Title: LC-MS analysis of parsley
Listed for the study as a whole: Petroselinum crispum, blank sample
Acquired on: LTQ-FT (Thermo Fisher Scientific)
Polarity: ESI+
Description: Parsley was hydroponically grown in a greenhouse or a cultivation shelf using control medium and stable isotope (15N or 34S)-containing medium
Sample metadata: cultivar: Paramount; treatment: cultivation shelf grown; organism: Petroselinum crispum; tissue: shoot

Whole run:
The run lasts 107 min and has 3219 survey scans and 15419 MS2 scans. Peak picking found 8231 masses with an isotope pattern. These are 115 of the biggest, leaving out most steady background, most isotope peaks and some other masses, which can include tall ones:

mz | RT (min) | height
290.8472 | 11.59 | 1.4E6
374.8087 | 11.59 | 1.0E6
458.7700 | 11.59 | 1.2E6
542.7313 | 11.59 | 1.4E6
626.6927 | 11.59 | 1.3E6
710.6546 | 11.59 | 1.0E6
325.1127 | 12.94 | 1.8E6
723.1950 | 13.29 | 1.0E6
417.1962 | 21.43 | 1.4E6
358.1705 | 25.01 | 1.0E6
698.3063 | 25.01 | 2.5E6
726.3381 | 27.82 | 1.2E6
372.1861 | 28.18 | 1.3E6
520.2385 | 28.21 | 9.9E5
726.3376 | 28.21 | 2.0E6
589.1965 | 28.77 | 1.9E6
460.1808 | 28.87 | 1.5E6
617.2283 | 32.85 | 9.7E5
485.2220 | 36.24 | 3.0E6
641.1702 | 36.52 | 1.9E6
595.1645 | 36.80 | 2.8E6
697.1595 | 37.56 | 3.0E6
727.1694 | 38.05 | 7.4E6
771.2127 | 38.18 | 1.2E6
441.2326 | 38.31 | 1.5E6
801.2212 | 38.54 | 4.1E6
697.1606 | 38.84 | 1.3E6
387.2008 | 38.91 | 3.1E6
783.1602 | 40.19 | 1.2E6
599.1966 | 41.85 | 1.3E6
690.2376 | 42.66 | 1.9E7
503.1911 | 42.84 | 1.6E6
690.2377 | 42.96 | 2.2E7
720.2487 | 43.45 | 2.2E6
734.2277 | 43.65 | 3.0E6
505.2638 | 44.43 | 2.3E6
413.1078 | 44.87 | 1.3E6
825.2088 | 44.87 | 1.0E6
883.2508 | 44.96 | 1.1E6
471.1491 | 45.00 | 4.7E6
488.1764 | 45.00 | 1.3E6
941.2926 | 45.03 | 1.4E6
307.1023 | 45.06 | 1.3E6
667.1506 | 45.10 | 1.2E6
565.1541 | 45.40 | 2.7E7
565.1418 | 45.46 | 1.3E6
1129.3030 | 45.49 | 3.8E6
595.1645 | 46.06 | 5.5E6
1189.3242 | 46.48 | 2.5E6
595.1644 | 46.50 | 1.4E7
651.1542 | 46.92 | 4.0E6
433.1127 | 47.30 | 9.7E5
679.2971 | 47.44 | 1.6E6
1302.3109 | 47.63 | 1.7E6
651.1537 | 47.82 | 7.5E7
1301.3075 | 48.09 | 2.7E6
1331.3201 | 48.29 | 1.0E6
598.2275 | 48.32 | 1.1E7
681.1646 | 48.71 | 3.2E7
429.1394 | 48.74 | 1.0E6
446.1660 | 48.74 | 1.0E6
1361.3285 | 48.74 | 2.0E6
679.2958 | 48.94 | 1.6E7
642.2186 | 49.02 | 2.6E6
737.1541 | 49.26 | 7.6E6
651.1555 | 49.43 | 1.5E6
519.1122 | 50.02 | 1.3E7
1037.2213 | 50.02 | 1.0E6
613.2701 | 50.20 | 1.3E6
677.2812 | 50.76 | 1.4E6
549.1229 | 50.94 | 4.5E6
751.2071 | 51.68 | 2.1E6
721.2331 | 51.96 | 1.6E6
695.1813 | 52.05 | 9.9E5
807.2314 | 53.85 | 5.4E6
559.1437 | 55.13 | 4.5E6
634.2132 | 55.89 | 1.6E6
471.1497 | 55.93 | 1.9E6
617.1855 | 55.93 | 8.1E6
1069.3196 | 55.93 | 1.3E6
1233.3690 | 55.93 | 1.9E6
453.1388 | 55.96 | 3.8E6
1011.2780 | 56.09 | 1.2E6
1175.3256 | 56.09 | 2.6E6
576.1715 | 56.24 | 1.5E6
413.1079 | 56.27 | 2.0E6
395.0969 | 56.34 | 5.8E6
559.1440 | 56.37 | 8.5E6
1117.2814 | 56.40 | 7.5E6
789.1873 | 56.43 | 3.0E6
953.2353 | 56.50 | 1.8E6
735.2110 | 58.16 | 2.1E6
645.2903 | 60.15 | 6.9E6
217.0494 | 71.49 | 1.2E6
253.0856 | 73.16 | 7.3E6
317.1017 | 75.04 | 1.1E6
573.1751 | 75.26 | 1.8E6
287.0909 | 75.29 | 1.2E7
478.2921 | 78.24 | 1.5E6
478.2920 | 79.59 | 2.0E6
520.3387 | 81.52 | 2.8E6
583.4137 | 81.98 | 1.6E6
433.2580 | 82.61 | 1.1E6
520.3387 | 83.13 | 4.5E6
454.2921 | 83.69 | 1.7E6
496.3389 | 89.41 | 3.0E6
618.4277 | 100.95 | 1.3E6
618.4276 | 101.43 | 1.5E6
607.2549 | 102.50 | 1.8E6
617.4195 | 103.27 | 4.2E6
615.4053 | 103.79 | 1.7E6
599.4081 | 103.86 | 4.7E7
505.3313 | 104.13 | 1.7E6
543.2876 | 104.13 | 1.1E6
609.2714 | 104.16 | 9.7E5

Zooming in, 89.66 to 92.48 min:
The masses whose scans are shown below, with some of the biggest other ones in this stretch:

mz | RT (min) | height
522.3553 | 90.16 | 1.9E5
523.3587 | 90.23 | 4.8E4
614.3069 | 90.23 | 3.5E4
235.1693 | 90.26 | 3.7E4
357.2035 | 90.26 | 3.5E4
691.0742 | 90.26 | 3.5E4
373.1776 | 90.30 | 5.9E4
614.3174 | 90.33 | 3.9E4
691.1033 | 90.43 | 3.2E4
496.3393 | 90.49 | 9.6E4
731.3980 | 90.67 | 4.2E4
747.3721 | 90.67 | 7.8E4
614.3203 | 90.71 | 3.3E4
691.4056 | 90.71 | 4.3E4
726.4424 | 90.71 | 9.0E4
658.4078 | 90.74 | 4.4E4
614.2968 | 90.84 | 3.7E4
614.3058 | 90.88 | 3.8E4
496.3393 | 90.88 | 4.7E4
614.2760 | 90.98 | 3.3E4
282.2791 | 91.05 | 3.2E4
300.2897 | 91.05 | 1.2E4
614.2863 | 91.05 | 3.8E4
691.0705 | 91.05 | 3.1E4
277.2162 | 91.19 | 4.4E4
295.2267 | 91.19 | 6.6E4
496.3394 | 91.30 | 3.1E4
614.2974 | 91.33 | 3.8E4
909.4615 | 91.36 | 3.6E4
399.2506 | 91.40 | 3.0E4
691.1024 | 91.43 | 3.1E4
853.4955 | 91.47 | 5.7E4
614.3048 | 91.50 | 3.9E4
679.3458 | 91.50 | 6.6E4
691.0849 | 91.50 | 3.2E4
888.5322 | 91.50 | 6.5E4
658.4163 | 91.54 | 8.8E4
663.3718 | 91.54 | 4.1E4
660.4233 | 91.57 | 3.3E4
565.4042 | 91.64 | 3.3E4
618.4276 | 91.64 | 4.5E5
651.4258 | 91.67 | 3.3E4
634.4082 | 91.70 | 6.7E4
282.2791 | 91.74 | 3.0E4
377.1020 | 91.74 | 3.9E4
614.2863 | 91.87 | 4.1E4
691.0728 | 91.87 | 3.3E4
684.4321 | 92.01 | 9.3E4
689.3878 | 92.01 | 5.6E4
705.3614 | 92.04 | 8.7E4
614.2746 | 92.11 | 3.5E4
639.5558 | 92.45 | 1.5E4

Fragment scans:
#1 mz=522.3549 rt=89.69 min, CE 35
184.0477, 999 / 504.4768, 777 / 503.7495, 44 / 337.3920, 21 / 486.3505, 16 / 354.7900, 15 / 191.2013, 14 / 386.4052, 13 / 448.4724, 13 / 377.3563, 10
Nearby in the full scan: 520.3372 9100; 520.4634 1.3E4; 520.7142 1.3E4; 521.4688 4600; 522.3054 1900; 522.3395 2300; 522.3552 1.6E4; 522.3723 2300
Ion formula probably C26H53NO7P+. This scan alone may not settle the call.

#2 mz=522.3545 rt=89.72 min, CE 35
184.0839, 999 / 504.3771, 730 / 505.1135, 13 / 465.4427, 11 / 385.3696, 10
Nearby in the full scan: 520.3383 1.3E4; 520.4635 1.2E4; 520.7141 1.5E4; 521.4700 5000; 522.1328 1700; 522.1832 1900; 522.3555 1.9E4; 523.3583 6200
Ion formula probably C26H53NO7P+. This scan alone may not settle the call. Much of the strong signal is not assigned to this ion.

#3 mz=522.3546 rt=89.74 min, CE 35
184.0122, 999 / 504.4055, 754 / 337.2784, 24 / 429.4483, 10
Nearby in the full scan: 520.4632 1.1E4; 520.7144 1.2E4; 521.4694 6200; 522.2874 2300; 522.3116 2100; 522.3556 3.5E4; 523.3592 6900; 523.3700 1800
Ion formula probably C26H53NO7P+. This scan alone may not settle the call.

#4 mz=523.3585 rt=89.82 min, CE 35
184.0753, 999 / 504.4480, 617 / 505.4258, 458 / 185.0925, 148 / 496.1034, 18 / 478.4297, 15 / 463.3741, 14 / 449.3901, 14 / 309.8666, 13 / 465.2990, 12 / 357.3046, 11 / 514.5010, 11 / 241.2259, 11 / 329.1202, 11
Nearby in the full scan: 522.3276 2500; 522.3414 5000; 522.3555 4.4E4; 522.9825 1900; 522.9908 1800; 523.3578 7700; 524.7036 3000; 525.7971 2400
Ion formula probably C26H53NO7P+. The selected precursor is its M+1 isotope peak.

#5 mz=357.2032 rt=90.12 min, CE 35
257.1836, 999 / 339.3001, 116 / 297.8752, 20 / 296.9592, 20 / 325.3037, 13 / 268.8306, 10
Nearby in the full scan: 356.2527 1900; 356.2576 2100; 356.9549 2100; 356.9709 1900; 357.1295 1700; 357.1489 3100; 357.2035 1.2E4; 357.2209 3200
Unknown.

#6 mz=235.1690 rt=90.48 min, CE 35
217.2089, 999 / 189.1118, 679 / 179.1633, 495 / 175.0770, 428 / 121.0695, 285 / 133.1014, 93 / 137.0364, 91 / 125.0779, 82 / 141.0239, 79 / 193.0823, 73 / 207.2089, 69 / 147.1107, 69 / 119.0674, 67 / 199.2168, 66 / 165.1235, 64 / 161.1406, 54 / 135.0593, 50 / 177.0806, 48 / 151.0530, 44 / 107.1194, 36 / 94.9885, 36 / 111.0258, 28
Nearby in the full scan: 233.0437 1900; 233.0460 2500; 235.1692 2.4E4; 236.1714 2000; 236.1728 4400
Low-mass fragments fit 133.1014 C10H13+.

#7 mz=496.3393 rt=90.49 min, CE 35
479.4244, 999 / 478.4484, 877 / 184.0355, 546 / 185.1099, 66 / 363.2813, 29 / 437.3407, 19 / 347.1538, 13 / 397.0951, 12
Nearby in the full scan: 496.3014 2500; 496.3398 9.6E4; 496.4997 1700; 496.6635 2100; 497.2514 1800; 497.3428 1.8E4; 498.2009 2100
Ion formula probably C24H51NO7P+. This scan alone may not settle the call. Much of the strong signal is not assigned to this ion.

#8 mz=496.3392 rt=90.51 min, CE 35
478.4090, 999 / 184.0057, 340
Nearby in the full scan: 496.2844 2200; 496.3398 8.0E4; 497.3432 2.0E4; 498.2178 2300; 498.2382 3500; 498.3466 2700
Ion formula probably C24H51NO7P+. This scan alone may not settle the call. Much of the strong signal is not assigned to this ion.

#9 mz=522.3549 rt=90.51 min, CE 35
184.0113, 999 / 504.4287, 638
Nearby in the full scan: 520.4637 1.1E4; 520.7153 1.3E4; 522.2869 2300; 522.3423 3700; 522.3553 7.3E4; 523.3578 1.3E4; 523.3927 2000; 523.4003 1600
Ion formula probably C26H53NO7P+. This scan alone may not settle the call.

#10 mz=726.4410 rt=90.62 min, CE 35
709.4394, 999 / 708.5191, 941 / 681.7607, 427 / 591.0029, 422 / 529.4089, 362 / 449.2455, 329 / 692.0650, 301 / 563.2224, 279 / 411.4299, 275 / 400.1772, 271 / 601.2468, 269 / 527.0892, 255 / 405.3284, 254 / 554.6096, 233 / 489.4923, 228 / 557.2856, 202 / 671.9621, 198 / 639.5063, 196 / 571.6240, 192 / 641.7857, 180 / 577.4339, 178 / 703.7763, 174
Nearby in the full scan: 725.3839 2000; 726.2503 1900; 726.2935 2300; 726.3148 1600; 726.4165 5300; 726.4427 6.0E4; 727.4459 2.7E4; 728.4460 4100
Ion formula probably C38H64NO12+. Another ion of the same compound would help confirm this. Much of the strong signal is not assigned to this ion.

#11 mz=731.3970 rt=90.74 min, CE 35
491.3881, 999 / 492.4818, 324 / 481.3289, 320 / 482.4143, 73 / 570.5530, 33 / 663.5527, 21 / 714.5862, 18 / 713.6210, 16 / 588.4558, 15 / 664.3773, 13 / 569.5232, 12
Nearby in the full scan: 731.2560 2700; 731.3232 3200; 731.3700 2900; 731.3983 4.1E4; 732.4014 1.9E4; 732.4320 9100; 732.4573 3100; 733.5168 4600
Elutes with scan 10, and together they fit one molecule, C38H60O12, as [M+NH4]+ there and [M+Na]+ here. That would make the ion C38H60NaO12+.
Peak formulas, by exact mass:
481.3289: C29H46NaO4+

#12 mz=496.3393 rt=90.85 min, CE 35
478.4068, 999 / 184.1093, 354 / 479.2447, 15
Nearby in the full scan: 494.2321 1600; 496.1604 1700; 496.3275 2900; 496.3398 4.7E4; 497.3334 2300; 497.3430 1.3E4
Ion formula probably C24H51NO7P+. Much of the strong signal is not assigned to this ion.

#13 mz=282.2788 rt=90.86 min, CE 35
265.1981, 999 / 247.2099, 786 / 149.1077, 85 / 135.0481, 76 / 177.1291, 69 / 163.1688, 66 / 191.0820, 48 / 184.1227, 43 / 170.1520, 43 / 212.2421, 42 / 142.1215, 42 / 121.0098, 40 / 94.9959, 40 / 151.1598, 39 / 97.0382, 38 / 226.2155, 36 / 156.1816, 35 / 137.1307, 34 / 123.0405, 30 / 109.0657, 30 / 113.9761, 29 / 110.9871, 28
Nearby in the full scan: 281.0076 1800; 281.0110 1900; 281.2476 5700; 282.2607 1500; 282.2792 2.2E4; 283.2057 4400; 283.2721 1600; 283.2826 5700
Ion formula probably C18H36NO+. This scan alone may not settle the call. Much of the strong signal is not assigned to this ion.

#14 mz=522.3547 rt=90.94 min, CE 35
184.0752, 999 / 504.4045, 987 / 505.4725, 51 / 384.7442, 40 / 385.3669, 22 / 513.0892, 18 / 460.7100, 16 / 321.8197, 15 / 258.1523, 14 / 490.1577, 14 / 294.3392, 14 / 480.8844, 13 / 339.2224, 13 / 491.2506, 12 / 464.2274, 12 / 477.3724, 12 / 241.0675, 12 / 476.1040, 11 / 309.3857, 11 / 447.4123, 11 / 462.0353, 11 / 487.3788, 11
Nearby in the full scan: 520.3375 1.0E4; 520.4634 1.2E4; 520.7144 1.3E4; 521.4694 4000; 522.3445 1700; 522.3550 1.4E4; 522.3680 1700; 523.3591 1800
Ion formula probably C26H53NO7P+. (p = 0.64). Class: Glycerophospholipids.
Peak formulas, by exact mass:
184.0752: C12H10NO+

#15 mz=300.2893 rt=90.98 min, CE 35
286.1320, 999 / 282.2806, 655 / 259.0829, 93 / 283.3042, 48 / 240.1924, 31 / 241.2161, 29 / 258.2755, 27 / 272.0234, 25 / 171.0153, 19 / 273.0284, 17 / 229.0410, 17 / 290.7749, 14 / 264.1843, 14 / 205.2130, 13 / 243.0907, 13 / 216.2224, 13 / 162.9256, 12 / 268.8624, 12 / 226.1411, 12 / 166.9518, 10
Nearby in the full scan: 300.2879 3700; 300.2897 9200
Ion formula C18H38NO2+; adduct and structure open. Much of the strong signal is not assigned to this ion.

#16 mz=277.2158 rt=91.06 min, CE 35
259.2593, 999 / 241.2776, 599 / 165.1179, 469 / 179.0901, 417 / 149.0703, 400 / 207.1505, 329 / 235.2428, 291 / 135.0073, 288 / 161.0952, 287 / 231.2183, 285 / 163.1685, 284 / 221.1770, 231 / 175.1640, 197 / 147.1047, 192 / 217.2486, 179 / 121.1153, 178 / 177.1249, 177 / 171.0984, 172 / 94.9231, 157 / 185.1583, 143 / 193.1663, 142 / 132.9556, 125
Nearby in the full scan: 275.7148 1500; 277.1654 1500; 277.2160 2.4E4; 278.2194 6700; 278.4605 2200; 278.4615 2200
No confident match or formula.

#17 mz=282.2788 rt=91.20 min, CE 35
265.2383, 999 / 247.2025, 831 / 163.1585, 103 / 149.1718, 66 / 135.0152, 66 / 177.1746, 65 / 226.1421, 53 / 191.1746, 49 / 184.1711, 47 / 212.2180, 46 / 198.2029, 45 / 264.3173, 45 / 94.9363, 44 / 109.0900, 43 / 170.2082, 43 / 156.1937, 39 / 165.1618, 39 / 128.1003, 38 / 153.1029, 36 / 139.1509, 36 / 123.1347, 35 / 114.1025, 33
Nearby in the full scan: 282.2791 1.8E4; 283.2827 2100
Ion formula probably C18H36NO+.

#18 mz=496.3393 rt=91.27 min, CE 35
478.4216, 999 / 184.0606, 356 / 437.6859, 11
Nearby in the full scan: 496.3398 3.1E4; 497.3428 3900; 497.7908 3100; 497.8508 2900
Ion formula probably C24H51NO7P+. This scan alone may not settle the call. Much of the strong signal is not assigned to this ion.

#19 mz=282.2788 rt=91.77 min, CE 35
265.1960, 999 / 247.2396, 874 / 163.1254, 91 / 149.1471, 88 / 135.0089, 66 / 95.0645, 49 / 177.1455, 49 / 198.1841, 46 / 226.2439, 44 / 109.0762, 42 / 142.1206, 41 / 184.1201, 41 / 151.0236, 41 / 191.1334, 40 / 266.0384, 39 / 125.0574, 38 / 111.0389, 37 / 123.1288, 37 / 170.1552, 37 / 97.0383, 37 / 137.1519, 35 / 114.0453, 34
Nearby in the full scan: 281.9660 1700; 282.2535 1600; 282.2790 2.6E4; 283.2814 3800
Ion formula probably C18H36NO+. Much of the strong signal is not assigned to this ion.

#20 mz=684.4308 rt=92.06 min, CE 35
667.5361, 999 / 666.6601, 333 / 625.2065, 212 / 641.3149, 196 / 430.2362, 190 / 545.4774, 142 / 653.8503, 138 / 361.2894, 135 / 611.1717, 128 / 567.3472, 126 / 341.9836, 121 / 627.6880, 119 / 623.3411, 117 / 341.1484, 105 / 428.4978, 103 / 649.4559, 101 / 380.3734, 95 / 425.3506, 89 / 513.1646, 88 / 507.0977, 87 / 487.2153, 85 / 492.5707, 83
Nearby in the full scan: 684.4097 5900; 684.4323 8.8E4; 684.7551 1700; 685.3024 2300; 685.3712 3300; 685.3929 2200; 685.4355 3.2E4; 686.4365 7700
Ion formula probably C36H62NO11+. Another ion of the same compound would help confirm this. Much of the strong signal is not assigned to this ion.

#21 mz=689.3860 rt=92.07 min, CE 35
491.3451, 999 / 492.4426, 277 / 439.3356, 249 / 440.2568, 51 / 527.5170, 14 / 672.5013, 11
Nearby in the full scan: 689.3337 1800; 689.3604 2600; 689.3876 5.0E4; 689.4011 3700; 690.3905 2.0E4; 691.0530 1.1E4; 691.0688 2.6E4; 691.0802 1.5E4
Elutes with scan 20, and the two masses fit one molecule, C36H58O11, as [M+NH4]+ there and [M+Na]+ here. So this ion is probably C36H58NaO11+.

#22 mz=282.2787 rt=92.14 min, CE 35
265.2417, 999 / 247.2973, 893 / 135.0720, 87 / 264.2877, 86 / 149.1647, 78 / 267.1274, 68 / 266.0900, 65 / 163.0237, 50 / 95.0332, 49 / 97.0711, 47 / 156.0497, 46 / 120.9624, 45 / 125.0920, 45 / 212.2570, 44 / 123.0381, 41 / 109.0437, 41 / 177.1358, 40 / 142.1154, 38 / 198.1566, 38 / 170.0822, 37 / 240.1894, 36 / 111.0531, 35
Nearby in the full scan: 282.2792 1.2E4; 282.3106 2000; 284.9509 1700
Ion formula probably C18H36NO+.

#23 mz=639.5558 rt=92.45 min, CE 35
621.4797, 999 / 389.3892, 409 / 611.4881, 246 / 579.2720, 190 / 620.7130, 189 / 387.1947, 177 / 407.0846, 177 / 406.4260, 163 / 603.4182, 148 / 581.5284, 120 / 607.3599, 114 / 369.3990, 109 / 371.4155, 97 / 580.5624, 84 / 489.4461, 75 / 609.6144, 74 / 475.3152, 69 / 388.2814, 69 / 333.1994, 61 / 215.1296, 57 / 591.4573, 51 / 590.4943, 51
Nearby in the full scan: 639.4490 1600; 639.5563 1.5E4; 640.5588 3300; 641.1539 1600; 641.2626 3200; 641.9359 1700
Ion formula probably C39H75O6+. This scan alone may not settle the call. Much of the strong signal is not assigned to this ion.

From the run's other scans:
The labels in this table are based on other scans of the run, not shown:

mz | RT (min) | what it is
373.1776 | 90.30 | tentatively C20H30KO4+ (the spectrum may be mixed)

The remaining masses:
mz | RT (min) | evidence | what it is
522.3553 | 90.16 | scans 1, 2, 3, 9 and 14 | tentatively C26H53NO7P+
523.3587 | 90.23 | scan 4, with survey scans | probably an isotope peak of 522.3553
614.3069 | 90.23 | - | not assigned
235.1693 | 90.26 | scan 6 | not assigned
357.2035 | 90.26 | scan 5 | not assigned
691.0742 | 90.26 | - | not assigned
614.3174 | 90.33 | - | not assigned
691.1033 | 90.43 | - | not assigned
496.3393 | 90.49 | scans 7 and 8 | tentatively C24H51NO7P+ (the spectrum may be mixed)
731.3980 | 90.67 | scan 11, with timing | probably [M+Na]+ of the molecule that gives 726.4424 (tentatively C38H60O12)
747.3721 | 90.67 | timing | probably [M+K]+ of the molecule that gives 726.4424 (tentatively C38H60O12)
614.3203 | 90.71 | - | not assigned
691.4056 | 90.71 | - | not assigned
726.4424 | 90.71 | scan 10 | tentatively C38H64NO12+ (the spectrum may be mixed), which with 731.3980 and 747.3721 fits [M+NH4]+ of C38H60O12
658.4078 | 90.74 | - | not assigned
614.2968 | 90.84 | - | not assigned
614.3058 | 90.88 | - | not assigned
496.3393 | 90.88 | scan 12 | tentatively C24H51NO7P+ (the spectrum may be mixed)
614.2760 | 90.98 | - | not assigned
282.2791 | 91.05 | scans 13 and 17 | tentatively C18H36NO+ (the spectrum may be mixed)
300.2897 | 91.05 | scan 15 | probably C18H38NO2+ (the spectrum may be mixed)
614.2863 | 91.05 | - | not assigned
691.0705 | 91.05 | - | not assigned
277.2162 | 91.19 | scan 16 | not assigned
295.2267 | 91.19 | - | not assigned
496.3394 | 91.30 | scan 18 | tentatively C24H51NO7P+ (the spectrum may be mixed)
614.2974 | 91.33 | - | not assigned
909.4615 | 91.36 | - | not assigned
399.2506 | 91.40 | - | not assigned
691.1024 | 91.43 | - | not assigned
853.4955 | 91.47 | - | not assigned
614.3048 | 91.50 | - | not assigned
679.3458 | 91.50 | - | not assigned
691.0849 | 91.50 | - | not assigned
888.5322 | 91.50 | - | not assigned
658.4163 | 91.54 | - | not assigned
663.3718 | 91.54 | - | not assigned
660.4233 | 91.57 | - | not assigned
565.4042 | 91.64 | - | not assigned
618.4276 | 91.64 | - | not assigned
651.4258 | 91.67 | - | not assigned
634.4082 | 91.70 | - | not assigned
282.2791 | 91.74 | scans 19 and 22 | tentatively C18H36NO+ (the spectrum may be mixed)
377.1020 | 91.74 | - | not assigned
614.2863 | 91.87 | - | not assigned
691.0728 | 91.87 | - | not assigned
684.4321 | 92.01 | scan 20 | tentatively C36H62NO11+ (the spectrum may be mixed), which with 689.3878 and 705.3614 fits [M+NH4]+ of C36H58O11
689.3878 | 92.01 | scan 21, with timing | probably [M+Na]+ of the molecule that gives 684.4321 (tentatively C36H58O11)
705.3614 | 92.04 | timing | probably [M+K]+ of the molecule that gives 684.4321 (tentatively C36H58O11)
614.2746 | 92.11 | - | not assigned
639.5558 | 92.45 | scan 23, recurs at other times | tentatively C39H75O6+ (the spectrum may be mixed) (perhaps background, or a peak's tail)

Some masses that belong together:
- At 90.71 min, 3 masses probably come from one molecule, C38H60O12: 726.4424 [M+NH4]+, 731.3980 [M+Na]+ and 747.3721 [M+K]+.
- At 92.01 min, 3 masses probably come from one molecule, C36H58O11: 684.4321 [M+NH4]+, 689.3878 [M+Na]+ and 705.3614 [M+K]+.